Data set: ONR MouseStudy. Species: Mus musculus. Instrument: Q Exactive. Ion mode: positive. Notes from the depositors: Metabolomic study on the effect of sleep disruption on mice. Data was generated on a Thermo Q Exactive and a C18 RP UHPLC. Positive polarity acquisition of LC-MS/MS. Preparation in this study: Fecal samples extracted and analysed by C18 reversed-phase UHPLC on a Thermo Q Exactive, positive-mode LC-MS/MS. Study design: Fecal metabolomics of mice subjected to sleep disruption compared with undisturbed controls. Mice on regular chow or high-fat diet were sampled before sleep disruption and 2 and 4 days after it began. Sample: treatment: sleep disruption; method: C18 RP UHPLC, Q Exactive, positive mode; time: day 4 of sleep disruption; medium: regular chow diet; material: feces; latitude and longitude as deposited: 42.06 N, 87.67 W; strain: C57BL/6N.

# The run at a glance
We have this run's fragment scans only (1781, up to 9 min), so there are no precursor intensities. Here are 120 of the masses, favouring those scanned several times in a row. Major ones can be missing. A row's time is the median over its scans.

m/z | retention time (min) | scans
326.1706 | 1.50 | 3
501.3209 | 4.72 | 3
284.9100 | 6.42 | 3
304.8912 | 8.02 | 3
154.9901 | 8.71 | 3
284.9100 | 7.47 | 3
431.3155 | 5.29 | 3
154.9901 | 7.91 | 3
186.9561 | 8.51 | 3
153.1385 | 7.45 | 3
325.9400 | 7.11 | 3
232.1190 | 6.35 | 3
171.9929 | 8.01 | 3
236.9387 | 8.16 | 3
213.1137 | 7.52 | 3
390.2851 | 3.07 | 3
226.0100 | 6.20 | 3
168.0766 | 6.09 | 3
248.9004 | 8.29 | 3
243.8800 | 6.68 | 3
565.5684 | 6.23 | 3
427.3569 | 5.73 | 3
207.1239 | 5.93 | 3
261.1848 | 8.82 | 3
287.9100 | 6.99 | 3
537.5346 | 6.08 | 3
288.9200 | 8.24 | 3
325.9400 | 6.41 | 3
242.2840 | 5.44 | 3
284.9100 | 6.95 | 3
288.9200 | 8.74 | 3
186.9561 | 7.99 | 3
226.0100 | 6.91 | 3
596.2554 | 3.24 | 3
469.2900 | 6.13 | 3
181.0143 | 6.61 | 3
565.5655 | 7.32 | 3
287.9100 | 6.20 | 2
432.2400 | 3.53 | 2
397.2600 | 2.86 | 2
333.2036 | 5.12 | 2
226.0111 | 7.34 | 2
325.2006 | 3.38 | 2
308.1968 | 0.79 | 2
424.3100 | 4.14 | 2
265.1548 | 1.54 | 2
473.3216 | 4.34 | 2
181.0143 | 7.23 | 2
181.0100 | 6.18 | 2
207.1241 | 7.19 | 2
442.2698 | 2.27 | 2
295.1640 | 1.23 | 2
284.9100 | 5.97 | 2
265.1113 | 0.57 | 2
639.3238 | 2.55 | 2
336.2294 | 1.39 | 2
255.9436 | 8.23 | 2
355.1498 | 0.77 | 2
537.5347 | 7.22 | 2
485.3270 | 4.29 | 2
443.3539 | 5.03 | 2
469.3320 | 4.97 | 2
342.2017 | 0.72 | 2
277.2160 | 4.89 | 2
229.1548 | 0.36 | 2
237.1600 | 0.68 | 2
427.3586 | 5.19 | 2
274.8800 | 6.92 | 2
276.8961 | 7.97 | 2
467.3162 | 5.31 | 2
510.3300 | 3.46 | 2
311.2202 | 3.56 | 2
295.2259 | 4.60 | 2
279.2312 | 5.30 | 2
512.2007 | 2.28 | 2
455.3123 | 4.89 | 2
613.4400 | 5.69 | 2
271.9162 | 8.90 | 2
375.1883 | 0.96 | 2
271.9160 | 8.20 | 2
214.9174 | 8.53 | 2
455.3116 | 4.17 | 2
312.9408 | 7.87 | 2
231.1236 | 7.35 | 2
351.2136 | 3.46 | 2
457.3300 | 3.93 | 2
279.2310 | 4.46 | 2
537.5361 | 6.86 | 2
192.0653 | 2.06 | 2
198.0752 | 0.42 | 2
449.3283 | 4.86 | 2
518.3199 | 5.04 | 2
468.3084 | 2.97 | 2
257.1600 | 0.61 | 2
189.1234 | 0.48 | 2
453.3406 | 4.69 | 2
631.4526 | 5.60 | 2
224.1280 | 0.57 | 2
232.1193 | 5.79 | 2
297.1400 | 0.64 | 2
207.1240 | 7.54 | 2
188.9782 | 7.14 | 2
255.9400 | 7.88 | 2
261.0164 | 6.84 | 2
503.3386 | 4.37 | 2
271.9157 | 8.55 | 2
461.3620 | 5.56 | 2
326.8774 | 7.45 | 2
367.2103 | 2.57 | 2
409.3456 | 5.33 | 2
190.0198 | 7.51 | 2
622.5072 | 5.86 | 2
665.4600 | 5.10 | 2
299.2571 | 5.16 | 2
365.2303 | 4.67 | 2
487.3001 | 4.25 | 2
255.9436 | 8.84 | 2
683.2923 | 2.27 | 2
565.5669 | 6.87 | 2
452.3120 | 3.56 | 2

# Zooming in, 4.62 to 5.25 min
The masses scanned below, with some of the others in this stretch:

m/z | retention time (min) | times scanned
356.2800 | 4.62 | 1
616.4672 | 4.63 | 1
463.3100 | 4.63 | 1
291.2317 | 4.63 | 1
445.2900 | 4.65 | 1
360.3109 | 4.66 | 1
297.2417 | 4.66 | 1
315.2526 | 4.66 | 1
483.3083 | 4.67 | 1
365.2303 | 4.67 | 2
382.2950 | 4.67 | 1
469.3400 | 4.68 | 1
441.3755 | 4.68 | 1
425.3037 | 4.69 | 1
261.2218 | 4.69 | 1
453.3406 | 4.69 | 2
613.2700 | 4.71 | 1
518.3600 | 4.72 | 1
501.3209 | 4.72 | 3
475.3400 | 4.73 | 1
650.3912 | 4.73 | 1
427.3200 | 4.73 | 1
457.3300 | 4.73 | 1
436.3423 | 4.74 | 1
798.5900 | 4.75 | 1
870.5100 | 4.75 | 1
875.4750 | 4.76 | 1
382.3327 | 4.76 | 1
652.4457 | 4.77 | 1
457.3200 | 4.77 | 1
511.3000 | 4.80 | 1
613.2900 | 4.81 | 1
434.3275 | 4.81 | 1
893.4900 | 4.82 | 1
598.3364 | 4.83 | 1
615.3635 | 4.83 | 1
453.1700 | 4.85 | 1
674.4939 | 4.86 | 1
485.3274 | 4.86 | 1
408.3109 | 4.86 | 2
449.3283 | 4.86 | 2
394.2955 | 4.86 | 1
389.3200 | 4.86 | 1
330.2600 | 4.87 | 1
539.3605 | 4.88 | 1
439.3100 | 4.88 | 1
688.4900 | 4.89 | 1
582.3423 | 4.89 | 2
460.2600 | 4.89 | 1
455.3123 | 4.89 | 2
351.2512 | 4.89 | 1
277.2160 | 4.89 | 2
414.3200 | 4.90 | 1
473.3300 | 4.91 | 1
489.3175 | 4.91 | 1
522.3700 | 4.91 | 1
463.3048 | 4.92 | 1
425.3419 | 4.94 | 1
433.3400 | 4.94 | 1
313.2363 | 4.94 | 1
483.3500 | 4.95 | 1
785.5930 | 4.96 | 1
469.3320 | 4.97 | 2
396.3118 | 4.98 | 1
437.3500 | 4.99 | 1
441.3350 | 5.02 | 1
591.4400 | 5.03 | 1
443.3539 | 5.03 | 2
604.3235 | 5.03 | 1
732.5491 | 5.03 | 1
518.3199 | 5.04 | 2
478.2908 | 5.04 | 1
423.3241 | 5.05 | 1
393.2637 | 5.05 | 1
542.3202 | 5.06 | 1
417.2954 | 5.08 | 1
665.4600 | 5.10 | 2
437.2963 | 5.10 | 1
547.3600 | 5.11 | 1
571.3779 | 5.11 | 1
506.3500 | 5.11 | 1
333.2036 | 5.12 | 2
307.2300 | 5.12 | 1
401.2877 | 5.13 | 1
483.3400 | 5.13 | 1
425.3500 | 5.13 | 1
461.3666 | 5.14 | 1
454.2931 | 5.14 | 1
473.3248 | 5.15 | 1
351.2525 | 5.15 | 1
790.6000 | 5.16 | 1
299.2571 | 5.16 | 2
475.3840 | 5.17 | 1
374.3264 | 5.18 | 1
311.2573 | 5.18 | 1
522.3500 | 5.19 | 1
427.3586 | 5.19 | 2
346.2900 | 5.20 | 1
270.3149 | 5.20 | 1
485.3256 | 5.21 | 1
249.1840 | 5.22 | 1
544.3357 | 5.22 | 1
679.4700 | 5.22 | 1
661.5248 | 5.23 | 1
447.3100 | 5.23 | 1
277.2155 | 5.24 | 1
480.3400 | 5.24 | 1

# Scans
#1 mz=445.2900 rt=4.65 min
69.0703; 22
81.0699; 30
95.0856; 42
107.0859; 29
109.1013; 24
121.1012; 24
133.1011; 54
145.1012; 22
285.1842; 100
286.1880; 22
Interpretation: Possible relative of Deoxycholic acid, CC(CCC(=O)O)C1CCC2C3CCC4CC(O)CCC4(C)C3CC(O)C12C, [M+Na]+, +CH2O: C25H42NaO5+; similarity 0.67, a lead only. Tentative formulas, best first: C22H41N2O7+, score 0.47. Small ions: 145.1012 C11H13+, 109.1013 C8H13+, 107.0859 C8H11+, 95.0856 C7H11+, 81.0699 C6H9+, 69.0703 C5H9+.

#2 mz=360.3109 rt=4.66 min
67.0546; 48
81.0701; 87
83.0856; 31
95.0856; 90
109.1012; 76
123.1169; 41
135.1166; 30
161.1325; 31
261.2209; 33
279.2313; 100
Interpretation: Ion C20H42NO4+, likely [M+NH4]+ of C20H38O4; structure open.
Fragment ions: 67.0546 = C5H7+ | 81.0701 = C6H9+ | 83.0856 = C6H11+ | 95.0856 = C7H11+ | 109.1012 = C8H13+ | 123.1169 = C9H15+ | 135.1166 = C10H15+ | 161.1325 = C12H17+ | 261.2209 = C18H29O+ | 279.2313 = C18H31O2+

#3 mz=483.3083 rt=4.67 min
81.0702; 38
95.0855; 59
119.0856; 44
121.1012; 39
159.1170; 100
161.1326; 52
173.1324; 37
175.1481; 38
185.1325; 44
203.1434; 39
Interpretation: The ion is C30H43O5+.
Fragment ions: 81.0702 = C6H9+ | 95.0855 = C7H11+ | 119.0856 = C9H11+ | 159.1170 = C12H15+ | 161.1326 = C12H17+ | 173.1324 = C13H17+ | 175.1481 = C13H19+ | 185.1325 = C14H17+ | 203.1434 = C14H19O+

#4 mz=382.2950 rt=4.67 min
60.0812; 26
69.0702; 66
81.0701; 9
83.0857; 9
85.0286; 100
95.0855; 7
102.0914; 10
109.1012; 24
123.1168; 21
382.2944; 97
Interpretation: Fragments are those of a acylcarnitine. Mass fits CAR 15:2, C22H39NO4, as [M+H]+.
Fragment ions: 60.0812 = C3H10N+ | 69.0702 = C5H9+ | 81.0701 = C6H9+ | 83.0857 = C6H11+ | 85.0286 = C4H5O2+ | 95.0855 = C7H11+ | 102.0914 = C5H12NO+ | 109.1012 = C8H13+ | 123.1168 = C9H15+ | 382.2944 = C22H40NO4+ (precursor)

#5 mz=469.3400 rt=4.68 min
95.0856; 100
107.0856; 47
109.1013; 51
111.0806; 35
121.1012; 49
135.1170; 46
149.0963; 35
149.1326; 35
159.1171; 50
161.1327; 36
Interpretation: Tentative formulas, best first: C29H45N2O3+, score 0.10. Small ions: 161.1327 C12H17+, 159.1171 C12H15+, 149.1326 C11H17+, 135.1170 C10H15+, 109.1013 C8H13+, 107.0856 C8H11+, 95.0856 C7H11+.

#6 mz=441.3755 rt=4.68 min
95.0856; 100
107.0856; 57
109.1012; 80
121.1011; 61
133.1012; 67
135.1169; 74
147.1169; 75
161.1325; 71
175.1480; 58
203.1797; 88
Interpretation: Ion formula probably C30H49O2+. A better scan would help confirm this.
Fragment ions: 95.0856 = C7H11+ | 107.0856 = C8H11+ | 109.1012 = C8H13+ | 135.1169 = C10H15+ | 147.1169 = C11H15+ | 161.1325 = C12H17+ | 175.1480 = C13H19+ | 203.1797 = C15H23+

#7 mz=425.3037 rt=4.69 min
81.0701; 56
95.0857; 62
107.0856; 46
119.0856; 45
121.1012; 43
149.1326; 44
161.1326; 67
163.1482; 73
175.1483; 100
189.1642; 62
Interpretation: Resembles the [M+H]+ spectrum of 3-Hydroxy-11-ursen-28,13-olide (CC1CCC23CCC4(C)C5(C)CCC6C(C)(C)C(O)CCC6(C)C5C=CC4(OC2=O)C3C1C, m/z 455.3520); the precursor differs by -C2H6. Likely C28H40O3, observed as [M+H]+. The link is tentative.
Fragment ions: 81.0701 = C6H9+ | 95.0857 = C7H11+ | 107.0856 = C8H11+ | 119.0856 = C9H11+ | 149.1326 = C11H17+ | 161.1326 = C12H17+ | 163.1482 = C12H19+ | 175.1483 = C13H19+ | 189.1642 = C14H21+

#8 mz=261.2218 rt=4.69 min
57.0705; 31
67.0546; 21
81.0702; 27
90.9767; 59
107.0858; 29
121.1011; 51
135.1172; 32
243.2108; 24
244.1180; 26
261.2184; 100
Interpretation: Precursor loses H2O to 243.2108. Small ions: 135.1172 C10H15+, 107.0858 C8H11+, 81.0702 C6H9+, 67.0546 C5H7+, 57.0705 C4H9+.

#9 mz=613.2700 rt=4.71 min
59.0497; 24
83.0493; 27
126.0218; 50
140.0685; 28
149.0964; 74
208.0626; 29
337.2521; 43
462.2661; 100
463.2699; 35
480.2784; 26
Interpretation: Small ions: 59.0497 C3H7O+.

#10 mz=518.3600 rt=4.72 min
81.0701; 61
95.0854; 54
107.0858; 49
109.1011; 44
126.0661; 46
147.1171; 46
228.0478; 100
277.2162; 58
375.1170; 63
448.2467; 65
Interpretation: Small ions: 147.1171 C11H15+, 109.1011 C8H13+, 107.0858 C8H11+, 95.0854 C7H11+, 81.0701 C6H9+.

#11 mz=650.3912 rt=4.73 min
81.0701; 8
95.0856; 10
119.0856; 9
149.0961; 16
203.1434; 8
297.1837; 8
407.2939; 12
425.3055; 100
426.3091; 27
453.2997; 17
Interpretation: Ion C35H56NO10+, likely [M+NH4]+ of C35H52O10; structure open.
Fragment ions: 81.0701 = C6H9+ | 95.0856 = C7H11+ | 119.0856 = C9H11+ | 149.0961 = C10H13O+ | 203.1434 = C14H19O+ | 297.1837 = C20H25O2+ | 407.2939 = C28H39O2+ | 425.3055 = C28H41O3+ | 453.2997 = C29H41O4+

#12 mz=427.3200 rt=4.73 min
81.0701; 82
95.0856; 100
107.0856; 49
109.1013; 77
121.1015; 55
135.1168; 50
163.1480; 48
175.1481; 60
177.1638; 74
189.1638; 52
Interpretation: Small ions: 163.1480 C12H19+, 135.1168 C10H15+, 109.1013 C8H13+, 107.0856 C8H11+, 95.0856 C7H11+, 81.0701 C6H9+.

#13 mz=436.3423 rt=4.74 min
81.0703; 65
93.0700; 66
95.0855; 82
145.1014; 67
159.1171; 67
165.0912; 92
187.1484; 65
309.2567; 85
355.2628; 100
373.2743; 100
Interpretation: Level 3: related to the [M+NH4]+ ion of 12-Ketolithocholic acid, CC(CCC(=O)O)C1CCC2C3CCC4CC(O)CCC4(C)C3CC(=O)C12C, with +C2H4 (+28.0313 Da). Likely C26H42O4, observed as [M+NH4]+. The formula is firmer than the structure.
Fragment ions: 81.0703 = C6H9+ | 93.0700 = C7H9+ | 95.0855 = C7H11+ | 145.1014 = C11H13+ | 159.1171 = C12H15+ | 187.1484 = C14H19+ | 309.2567 = C23H33+ | 355.2628 = C24H35O2+ | 373.2743 = C24H37O3+

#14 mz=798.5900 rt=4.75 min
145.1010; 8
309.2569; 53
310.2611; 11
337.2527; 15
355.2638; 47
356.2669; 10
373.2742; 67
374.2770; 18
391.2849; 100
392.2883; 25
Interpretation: [2M+NH4]+ of C24H38O4; probably 12-Ketolithocholic acid, CC(CCC(=O)O)C1CCC2C3CCC4CC(O)CCC4(C)C3CC(=O)C12C or a near isomer. This ion alone may not settle the call.
Fragment ions: 145.1010 = C11H13+ | 309.2569 = C23H33+ | 337.2527 = C24H33O+ | 355.2638 = C24H35O2+ | 373.2742 = C24H37O3+ | 391.2849 = C24H39O4+

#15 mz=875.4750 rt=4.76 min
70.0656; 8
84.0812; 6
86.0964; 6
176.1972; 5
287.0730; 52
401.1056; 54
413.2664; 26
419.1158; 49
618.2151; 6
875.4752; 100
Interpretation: Small ions: 86.0964 C5H12N+, 84.0812 C5H10N+, 70.0656 C4H8N+.

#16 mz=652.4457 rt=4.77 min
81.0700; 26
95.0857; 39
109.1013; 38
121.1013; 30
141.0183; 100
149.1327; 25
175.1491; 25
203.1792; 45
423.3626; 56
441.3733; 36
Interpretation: Ion C36H62NO9+, likely [M+NH4]+ of C36H58O9; structure open. A better scan would help confirm this.
Fragment ions: 81.0700 = C6H9+ | 95.0857 = C7H11+ | 109.1013 = C8H13+ | 141.0183 = C6H5O4+ | 149.1327 = C11H17+ | 175.1491 = C13H19+ | 203.1792 = C15H23+ | 423.3626 = C30H47O+ | 441.3733 = C30H49O2+

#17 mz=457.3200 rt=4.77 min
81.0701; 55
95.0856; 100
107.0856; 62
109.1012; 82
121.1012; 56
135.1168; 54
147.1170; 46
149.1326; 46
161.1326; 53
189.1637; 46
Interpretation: Tentative formulas, best first: C31H41N2O+, score 0.20. Small ions: 161.1326 C12H17+, 149.1326 C11H17+, 147.1170 C11H15+, 135.1168 C10H15+, 109.1012 C8H13+, 107.0856 C8H11+, 95.0856 C7H11+, 81.0701 C6H9+.

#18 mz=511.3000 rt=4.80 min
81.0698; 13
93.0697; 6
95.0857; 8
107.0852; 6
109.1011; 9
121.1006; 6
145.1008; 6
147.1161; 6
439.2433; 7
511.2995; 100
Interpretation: Tentative formulas, best first: C26H43N2O8+, score 0.11. Small ions: 145.1008 C11H13+, 109.1011 C8H13+, 107.0852 C8H11+, 95.0857 C7H11+, 93.0697 C7H9+, 81.0698 C6H9+.

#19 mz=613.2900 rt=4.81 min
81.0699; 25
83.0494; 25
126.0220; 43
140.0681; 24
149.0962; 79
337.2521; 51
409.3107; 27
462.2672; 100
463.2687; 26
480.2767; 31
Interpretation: Small ions: 81.0699 C6H9+.

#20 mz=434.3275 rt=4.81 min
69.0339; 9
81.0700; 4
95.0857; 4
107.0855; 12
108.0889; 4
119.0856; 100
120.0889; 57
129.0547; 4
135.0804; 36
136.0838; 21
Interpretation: Ion formula probably C26H44NO4+. A better scan would help confirm this.
Fragment ions: 69.0339 = C4H5O+ | 107.0855 = C8H11+ | 119.0856 = C9H11+ | 135.0804 = C9H11O+

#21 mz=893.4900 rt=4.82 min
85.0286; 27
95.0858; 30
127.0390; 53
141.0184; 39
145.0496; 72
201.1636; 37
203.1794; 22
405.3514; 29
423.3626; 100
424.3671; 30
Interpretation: Ion formula probably C47H73O16+.
Fragment ions: 85.0286 = C4H5O2+ | 95.0858 = C7H11+ | 127.0390 = C6H7O3+ | 141.0184 = C6H5O4+ | 145.0496 = C6H9O4+ | 201.1636 = C15H21+ | 203.1794 = C15H23+ | 405.3514 = C30H45+ | 423.3626 = C30H47O+

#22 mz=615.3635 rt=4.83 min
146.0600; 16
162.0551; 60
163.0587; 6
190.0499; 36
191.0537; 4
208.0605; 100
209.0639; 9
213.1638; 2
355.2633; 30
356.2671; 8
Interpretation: Ion formula probably C34H51N2O8+.
Fragment ions: 146.0600 = C9H8NO+ | 162.0551 = C9H8NO2+ | 190.0499 = C10H8NO3+ | 208.0605 = C10H10NO4+ | 355.2633 = C24H35O2+

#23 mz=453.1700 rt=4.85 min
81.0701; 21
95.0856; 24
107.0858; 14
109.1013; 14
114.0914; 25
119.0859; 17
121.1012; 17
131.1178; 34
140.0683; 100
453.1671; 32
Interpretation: Small ions: 119.0859 C9H11+, 109.1013 C8H13+, 107.0858 C8H11+, 95.0856 C7H11+, 81.0701 C6H9+.

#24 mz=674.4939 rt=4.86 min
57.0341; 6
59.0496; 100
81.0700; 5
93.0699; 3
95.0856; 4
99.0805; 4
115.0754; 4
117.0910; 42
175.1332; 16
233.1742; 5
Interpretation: Tentative formulas, best first: C40H68NO7+, score 0.18. Small ions: 59.0496 C3H7O+, 57.0341 C3H5O+.

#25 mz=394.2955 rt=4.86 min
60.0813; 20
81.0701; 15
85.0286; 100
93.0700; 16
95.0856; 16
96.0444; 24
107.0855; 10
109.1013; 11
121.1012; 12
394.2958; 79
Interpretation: The ion is C23H40NO4+.
Fragment ions: 60.0813 = C3H10N+ | 81.0701 = C6H9+ | 85.0286 = C4H5O2+ | 93.0700 = C7H9+ | 95.0856 = C7H11+ | 96.0444 = C5H6NO+ | 107.0855 = C8H11+ | 109.1013 = C8H13+ | 394.2958 = C23H40NO4+ (precursor)

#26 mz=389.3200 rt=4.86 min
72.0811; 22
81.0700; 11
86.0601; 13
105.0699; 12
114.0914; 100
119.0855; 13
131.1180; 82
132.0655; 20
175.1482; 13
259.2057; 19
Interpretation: Small ions: 132.0655 C5H10NO3+, 119.0855 C9H11+, 105.0699 C8H9+, 86.0601 C4H8NO+, 81.0700 C6H9+, 72.0811 C4H10N+.

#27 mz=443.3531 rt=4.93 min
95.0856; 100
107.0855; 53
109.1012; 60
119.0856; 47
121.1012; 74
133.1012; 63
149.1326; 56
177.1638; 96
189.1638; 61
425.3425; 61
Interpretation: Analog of Soyaspongenol C (CC1(C)C=CC2(C)CCC3(C)C(=CCC4C5(C)CCC(O)C(C)(CO)C5CCC43C)C2C1); mass difference +1.9793, +O -CH2. That gives C29H46O3 ([M+H]+). Treat the relationship as a lead only.
Fragment ions: 95.0856 = C7H11+ | 107.0855 = C8H11+ | 109.1012 = C8H13+ | 119.0856 = C9H11+ | 149.1326 = C11H17+ | 177.1638 = C13H21+ | 189.1638 = C14H21+ | 425.3425 = C29H45O2+ (loss of H2O)

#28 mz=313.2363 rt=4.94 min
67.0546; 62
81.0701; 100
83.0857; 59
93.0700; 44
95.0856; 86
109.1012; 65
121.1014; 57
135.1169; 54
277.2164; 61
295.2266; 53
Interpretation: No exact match. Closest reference: FA 18:2;O ([M+H]+ 297.2424), shifted by +15.9949 (+O). Formula C18H32O4, [M+H]+. Suggests an extra oxygen (hydroxylated or oxidized form). Treat the relationship as a lead only.
Fragment ions: 67.0546 = C5H7+ | 81.0701 = C6H9+ | 83.0857 = C6H11+ | 93.0700 = C7H9+ | 95.0856 = C7H11+ | 109.1012 = C8H13+ | 135.1169 = C10H15+ | 277.2164 = C18H29O2+ (loss of 2 H2O) | 295.2266 = C18H31O3+ (loss of H2O)

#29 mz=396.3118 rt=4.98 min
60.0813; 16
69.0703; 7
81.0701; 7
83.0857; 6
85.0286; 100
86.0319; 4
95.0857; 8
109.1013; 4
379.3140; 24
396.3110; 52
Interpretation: Lipid: CAR 16:2 (C23H41NO4, [M+H]+).
Fragment ions: 60.0813 = C3H10N+ | 69.0703 = C5H9+ | 81.0701 = C6H9+ | 83.0857 = C6H11+ | 85.0286 = C4H5O2+ | 95.0857 = C7H11+ | 109.1013 = C8H13+ | 396.3110 = C23H42NO4+ (precursor)

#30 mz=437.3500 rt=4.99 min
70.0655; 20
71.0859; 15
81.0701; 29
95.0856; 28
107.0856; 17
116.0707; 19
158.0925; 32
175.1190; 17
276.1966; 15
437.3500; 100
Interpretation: Likely the lipid FA 18:2 amide of arginine (C24H44N4O3, [M+H]+).
Fragment ions: 70.0655 = C4H8N+ | 71.0859 = C5H11+ | 81.0701 = C6H9+ | 95.0856 = C7H11+ | 107.0856 = C8H11+ | 116.0707 = C5H10NO2+ | 158.0925 = C6H12N3O2+ | 175.1190 = C6H15N4O2+ | 276.1966 = C17H26NO2+ | 437.3500 = C24H45N4O3+ (precursor)

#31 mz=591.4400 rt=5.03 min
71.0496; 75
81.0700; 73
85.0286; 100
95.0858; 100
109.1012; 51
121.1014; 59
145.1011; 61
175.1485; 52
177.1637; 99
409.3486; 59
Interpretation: Tentative formulas, best first: C39H59O4+, score 0.34. Small ions: 145.1011 C11H13+, 109.1012 C8H13+, 95.0858 C7H11+, 85.0286 C4H5O2+, 81.0700 C6H9+.

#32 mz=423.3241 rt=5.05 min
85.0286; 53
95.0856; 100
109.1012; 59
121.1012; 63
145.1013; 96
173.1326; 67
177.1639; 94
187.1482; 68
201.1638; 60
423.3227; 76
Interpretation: The ion is C29H43O2+.
Fragment ions: 85.0286 = C4H5O2+ | 95.0856 = C7H11+ | 109.1012 = C8H13+ | 145.1013 = C11H13+ | 173.1326 = C13H17+ | 177.1639 = C13H21+ | 187.1482 = C14H19+ | 201.1638 = C15H21+ | 423.3227 = C29H43O2+ (precursor)

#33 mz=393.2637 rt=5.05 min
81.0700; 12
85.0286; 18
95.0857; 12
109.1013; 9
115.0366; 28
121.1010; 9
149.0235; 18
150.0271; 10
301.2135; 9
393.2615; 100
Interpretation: Ion C21H38NaO5+, likely [M+Na]+ of C21H38O5; structure open.
Fragment ions: 81.0700 = C6H9+ | 85.0286 = C4H5O2+ | 95.0857 = C7H11+ | 109.1013 = C8H13+ | 115.0366 = C3H8NaO3+ | 301.2135 = C18H30NaO2+ (loss of C3H8O3) | 393.2615 = C21H38NaO5+ (precursor)

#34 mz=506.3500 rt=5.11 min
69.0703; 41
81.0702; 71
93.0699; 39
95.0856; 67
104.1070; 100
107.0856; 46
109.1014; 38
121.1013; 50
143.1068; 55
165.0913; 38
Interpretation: The ion is C29H48NO6+.
Fragment ions: 69.0703 = C5H9+ | 81.0702 = C6H9+ | 93.0699 = C7H9+ | 95.0856 = C7H11+ | 107.0856 = C8H11+ | 109.1014 = C8H13+ | 143.1068 = C8H15O2+ | 165.0913 = C10H13O2+

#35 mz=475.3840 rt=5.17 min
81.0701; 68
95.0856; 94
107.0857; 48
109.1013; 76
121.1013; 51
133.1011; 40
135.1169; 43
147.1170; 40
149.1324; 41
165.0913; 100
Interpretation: Tentative formulas, best first: C24H51N4O5+, score 0.11. Small ions: 149.1324 C11H17+, 147.1170 C11H15+, 135.1169 C10H15+, 109.1013 C8H13+, 107.0857 C8H11+, 95.0856 C7H11+, 81.0701 C6H9+.

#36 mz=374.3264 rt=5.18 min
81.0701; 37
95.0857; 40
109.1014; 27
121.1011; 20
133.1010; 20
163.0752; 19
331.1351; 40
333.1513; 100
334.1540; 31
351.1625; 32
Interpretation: Small ions: 109.1014 C8H13+, 95.0857 C7H11+, 81.0701 C6H9+.

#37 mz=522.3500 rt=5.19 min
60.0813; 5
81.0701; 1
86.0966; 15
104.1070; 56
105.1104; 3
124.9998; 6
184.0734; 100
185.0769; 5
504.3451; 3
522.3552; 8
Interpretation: Small ions: 104.1070 C5H14NO+, 86.0966 C5H12N+.

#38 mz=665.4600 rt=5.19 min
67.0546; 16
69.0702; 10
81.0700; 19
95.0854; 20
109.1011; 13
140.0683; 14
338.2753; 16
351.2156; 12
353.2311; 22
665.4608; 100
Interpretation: Small ions: 109.1011 C8H13+, 95.0854 C7H11+, 81.0700 C6H9+, 69.0702 C5H9+, 67.0546 C5H7+.

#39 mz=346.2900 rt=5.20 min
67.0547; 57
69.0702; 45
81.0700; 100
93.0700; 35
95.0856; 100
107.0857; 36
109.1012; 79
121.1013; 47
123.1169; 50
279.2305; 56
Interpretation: Small ions: 123.1169 C9H15+, 109.1012 C8H13+, 107.0857 C8H11+, 95.0856 C7H11+, 93.0700 C7H9+, 81.0700 C6H9+, 69.0702 C5H9+, 67.0547 C5H7+.

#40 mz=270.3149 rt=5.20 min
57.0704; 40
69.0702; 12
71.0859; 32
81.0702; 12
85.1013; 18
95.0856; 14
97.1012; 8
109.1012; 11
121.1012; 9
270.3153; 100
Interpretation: Ion formula probably C18H40N+.
Fragment ions: 57.0704 = C4H9+ | 69.0702 = C5H9+ | 71.0859 = C5H11+ | 85.1013 = C6H13+ | 97.1012 = C7H13+ | 270.3153 = C18H40N+ (precursor)

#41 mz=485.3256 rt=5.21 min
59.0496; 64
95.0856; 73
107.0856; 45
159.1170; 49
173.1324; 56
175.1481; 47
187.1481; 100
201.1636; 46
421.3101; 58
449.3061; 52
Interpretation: Precursor loses 2 H2O to 449.3061, CH2O2 + H2O to 421.3101. Small ions: 173.1324 C13H17+, 159.1170 C12H15+, 107.0856 C8H11+, 95.0856 C7H11+, 59.0496 C3H7O+.

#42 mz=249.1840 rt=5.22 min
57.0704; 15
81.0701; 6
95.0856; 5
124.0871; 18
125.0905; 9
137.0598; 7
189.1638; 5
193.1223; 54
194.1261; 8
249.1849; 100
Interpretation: [M+H]+ of C16H24O2; best candidate, uncertain: 3',5'-Bis(tert-butyl)-4'-hydroxyacetophenone, CC(=O)c1cc(C(C)(C)C)c(O)c(C(C)(C)C)c1.
Candidates for C16H24O2 [M+H]+, with the chance of each: 0.68 3',5'-Bis(tert-butyl)-4'-hydroxyacetophenone, CC(=O)c1cc(C(C)(C)C)c(O)c(C(C)(C)C)c1 | 0.06 methyl 3,5-ditert-butylbenzoate, COC(=O)c1cc(C(C)(C)C)cc(C(C)(C)C)c1 | 0.04 3,5-ditert-butyl-2-methoxybenzaldehyde, COc1c(C=O)cc(C(C)(C)C)cc1C(C)(C)C | 0.22 something else
Fragment ions: 57.0704 = C4H9+ | 81.0701 = C6H9+ | 95.0856 = C7H11+ | 137.0598 = C8H9O2+ | 189.1638 = C14H21+ (loss of C2H4O2) | 193.1223 = C12H17O2+ (loss of C4H8) | 249.1849 = C16H25O2+ (precursor)

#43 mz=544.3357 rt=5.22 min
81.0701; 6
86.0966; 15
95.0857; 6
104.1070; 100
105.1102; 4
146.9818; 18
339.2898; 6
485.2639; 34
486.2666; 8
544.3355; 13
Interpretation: Tentative: LPC 18:1 (C26H52NO7P, [M+Na]+).
Fragment ions: 81.0701 = C6H9+ | 86.0966 = C5H12N+ | 95.0857 = C7H11+ | 104.1070 = C5H14NO+ | 146.9818 = C2H5NaO4P+ | 339.2898 = C21H39O3+ | 485.2639 = C23H43NaO7P+ (loss of C3H9N) | 544.3355 = C26H52NNaO7P+ (precursor)

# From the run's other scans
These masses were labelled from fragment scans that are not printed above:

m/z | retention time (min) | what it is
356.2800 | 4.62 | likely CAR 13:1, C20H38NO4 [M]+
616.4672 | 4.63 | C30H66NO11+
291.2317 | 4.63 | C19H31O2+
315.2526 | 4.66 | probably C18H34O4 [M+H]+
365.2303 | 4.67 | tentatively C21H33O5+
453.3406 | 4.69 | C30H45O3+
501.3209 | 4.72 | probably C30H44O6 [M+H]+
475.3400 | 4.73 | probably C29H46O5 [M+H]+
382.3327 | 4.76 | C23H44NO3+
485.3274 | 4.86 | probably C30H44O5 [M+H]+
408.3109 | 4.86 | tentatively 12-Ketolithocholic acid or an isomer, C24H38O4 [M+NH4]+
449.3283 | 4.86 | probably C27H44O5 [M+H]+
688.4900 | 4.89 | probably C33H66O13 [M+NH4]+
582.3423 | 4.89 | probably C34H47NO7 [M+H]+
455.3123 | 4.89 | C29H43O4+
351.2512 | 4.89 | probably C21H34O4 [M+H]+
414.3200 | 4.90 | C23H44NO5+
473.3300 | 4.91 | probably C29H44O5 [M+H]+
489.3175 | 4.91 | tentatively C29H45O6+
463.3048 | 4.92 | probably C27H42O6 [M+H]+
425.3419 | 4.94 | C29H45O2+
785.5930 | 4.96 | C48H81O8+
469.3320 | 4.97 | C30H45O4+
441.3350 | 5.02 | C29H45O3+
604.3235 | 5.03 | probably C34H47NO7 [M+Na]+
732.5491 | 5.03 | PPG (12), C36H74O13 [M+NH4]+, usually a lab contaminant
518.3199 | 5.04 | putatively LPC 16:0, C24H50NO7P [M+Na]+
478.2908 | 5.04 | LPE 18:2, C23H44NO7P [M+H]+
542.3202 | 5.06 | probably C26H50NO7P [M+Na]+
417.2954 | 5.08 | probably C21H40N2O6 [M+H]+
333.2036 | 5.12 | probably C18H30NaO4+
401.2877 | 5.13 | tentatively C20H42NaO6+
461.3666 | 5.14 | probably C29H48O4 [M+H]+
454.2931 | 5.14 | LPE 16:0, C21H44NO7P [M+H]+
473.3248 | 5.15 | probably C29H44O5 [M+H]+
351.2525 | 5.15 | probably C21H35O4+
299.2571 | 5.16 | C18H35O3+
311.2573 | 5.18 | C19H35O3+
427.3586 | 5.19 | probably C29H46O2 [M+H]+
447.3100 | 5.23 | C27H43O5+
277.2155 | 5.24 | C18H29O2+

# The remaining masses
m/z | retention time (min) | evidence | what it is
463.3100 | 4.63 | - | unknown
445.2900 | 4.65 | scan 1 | unknown
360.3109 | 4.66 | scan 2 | probably C20H38O4 [M+NH4]+
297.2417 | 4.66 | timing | probably [M+H-H2O]+ of the molecule that gives 315.2526 (C18H34O4)
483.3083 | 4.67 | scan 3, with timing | probably [M+H-H2O]+ of the molecule that gives 501.3209 (C30H44O6)
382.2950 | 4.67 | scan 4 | CAR 15:2, C22H39NO4 [M+H]+
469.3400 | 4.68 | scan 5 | unknown
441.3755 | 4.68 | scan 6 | tentatively C30H49O2+
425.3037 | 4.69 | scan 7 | probably C28H40O3 [M+H]+
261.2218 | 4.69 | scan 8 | unknown
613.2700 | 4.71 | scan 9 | unknown
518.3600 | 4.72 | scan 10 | unknown
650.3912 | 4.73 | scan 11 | probably C35H52O10 [M+NH4]+
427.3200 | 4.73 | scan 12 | unknown
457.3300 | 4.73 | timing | probably [M+H-H2O]+ of the molecule that gives 475.3400 (C29H46O5)
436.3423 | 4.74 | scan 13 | probably C26H42O4 [M+NH4]+
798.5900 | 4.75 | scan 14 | likely 12-Ketolithocholic acid or an isomer, C24H38O4 [2M+NH4]+
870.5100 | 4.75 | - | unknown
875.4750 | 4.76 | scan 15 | unknown
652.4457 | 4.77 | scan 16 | probably C36H58O9 [M+NH4]+
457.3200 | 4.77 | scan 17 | unknown
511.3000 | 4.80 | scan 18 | unknown
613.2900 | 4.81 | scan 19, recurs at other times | unknown (perhaps background, or a peak's tail)
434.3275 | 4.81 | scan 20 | tentatively C26H44NO4+
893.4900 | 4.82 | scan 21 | tentatively C47H73O16+
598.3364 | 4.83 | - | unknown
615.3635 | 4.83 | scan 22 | tentatively C34H51N2O8+
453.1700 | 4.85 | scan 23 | unknown
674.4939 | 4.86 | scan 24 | unknown
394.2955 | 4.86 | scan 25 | C23H40NO4+
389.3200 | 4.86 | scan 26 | unknown
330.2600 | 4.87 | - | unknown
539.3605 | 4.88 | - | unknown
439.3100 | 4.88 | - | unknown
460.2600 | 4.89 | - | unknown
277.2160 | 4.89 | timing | probably [M+H-2H2O]+ of the molecule that gives 313.2363 (C18H32O4)
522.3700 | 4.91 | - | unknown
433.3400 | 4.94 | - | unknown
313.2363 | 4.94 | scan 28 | probably C18H32O4 [M+H]+
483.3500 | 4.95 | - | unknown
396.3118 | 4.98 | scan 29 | CAR 16:2, C23H41NO4 [M+H]+
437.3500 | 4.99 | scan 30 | likely FA 18:2 amide of arginine, C24H44N4O3 [M+H]+
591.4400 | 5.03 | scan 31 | unknown
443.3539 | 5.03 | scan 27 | probably C29H46O3 [M+H]+
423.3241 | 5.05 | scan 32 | C29H43O2+
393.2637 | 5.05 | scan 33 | probably C21H38O5 [M+Na]+
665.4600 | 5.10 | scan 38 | unknown
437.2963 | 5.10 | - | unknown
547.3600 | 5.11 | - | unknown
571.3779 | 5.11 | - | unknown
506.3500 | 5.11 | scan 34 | C29H48NO6+
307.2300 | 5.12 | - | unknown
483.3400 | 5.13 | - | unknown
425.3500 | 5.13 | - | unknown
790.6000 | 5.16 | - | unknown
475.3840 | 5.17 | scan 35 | unknown
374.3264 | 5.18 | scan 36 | unknown
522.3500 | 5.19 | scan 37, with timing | probably [M+H]+ of the molecule that gives 544.3357 (tentatively LPC 18:1 or an isomer)
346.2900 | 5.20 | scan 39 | unknown
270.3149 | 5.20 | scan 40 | tentatively C18H40N+
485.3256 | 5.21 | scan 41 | unknown
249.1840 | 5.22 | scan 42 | tentatively 3',5'-Bis(tert-butyl)-4'-hydroxyacetophenone, C16H24O2 [M+H]+, usually a lab contaminant
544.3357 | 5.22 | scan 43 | tentatively LPC 18:1 or an isomer, C26H52NO7P [M+Na]+
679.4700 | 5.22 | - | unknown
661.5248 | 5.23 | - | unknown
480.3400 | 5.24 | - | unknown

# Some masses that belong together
- At 4.66 min, 2 masses probably come from one molecule, C18H34O4: 315.2526 [M+H]+ and 297.2417 [M+H-H2O]+.
- At 4.72 min, 2 masses probably come from one molecule, C30H44O6: 501.3209 [M+H]+ and 483.3083 [M+H-H2O]+.
- At 4.73 min, 2 masses probably come from one molecule, C29H46O5: 475.3400 [M+H]+ and 457.3300 [M+H-H2O]+.
- At 4.94 min, 2 masses probably come from one molecule, C18H32O4: 313.2363 [M+H]+ and 277.2160 [M+H-2H2O]+.
- At 5.22 min, 2 masses probably come from one molecule, tentatively LPC 18:1 or an isomer (C26H52NO7P): 544.3357 [M+Na]+ and 522.3500 [M+H]+.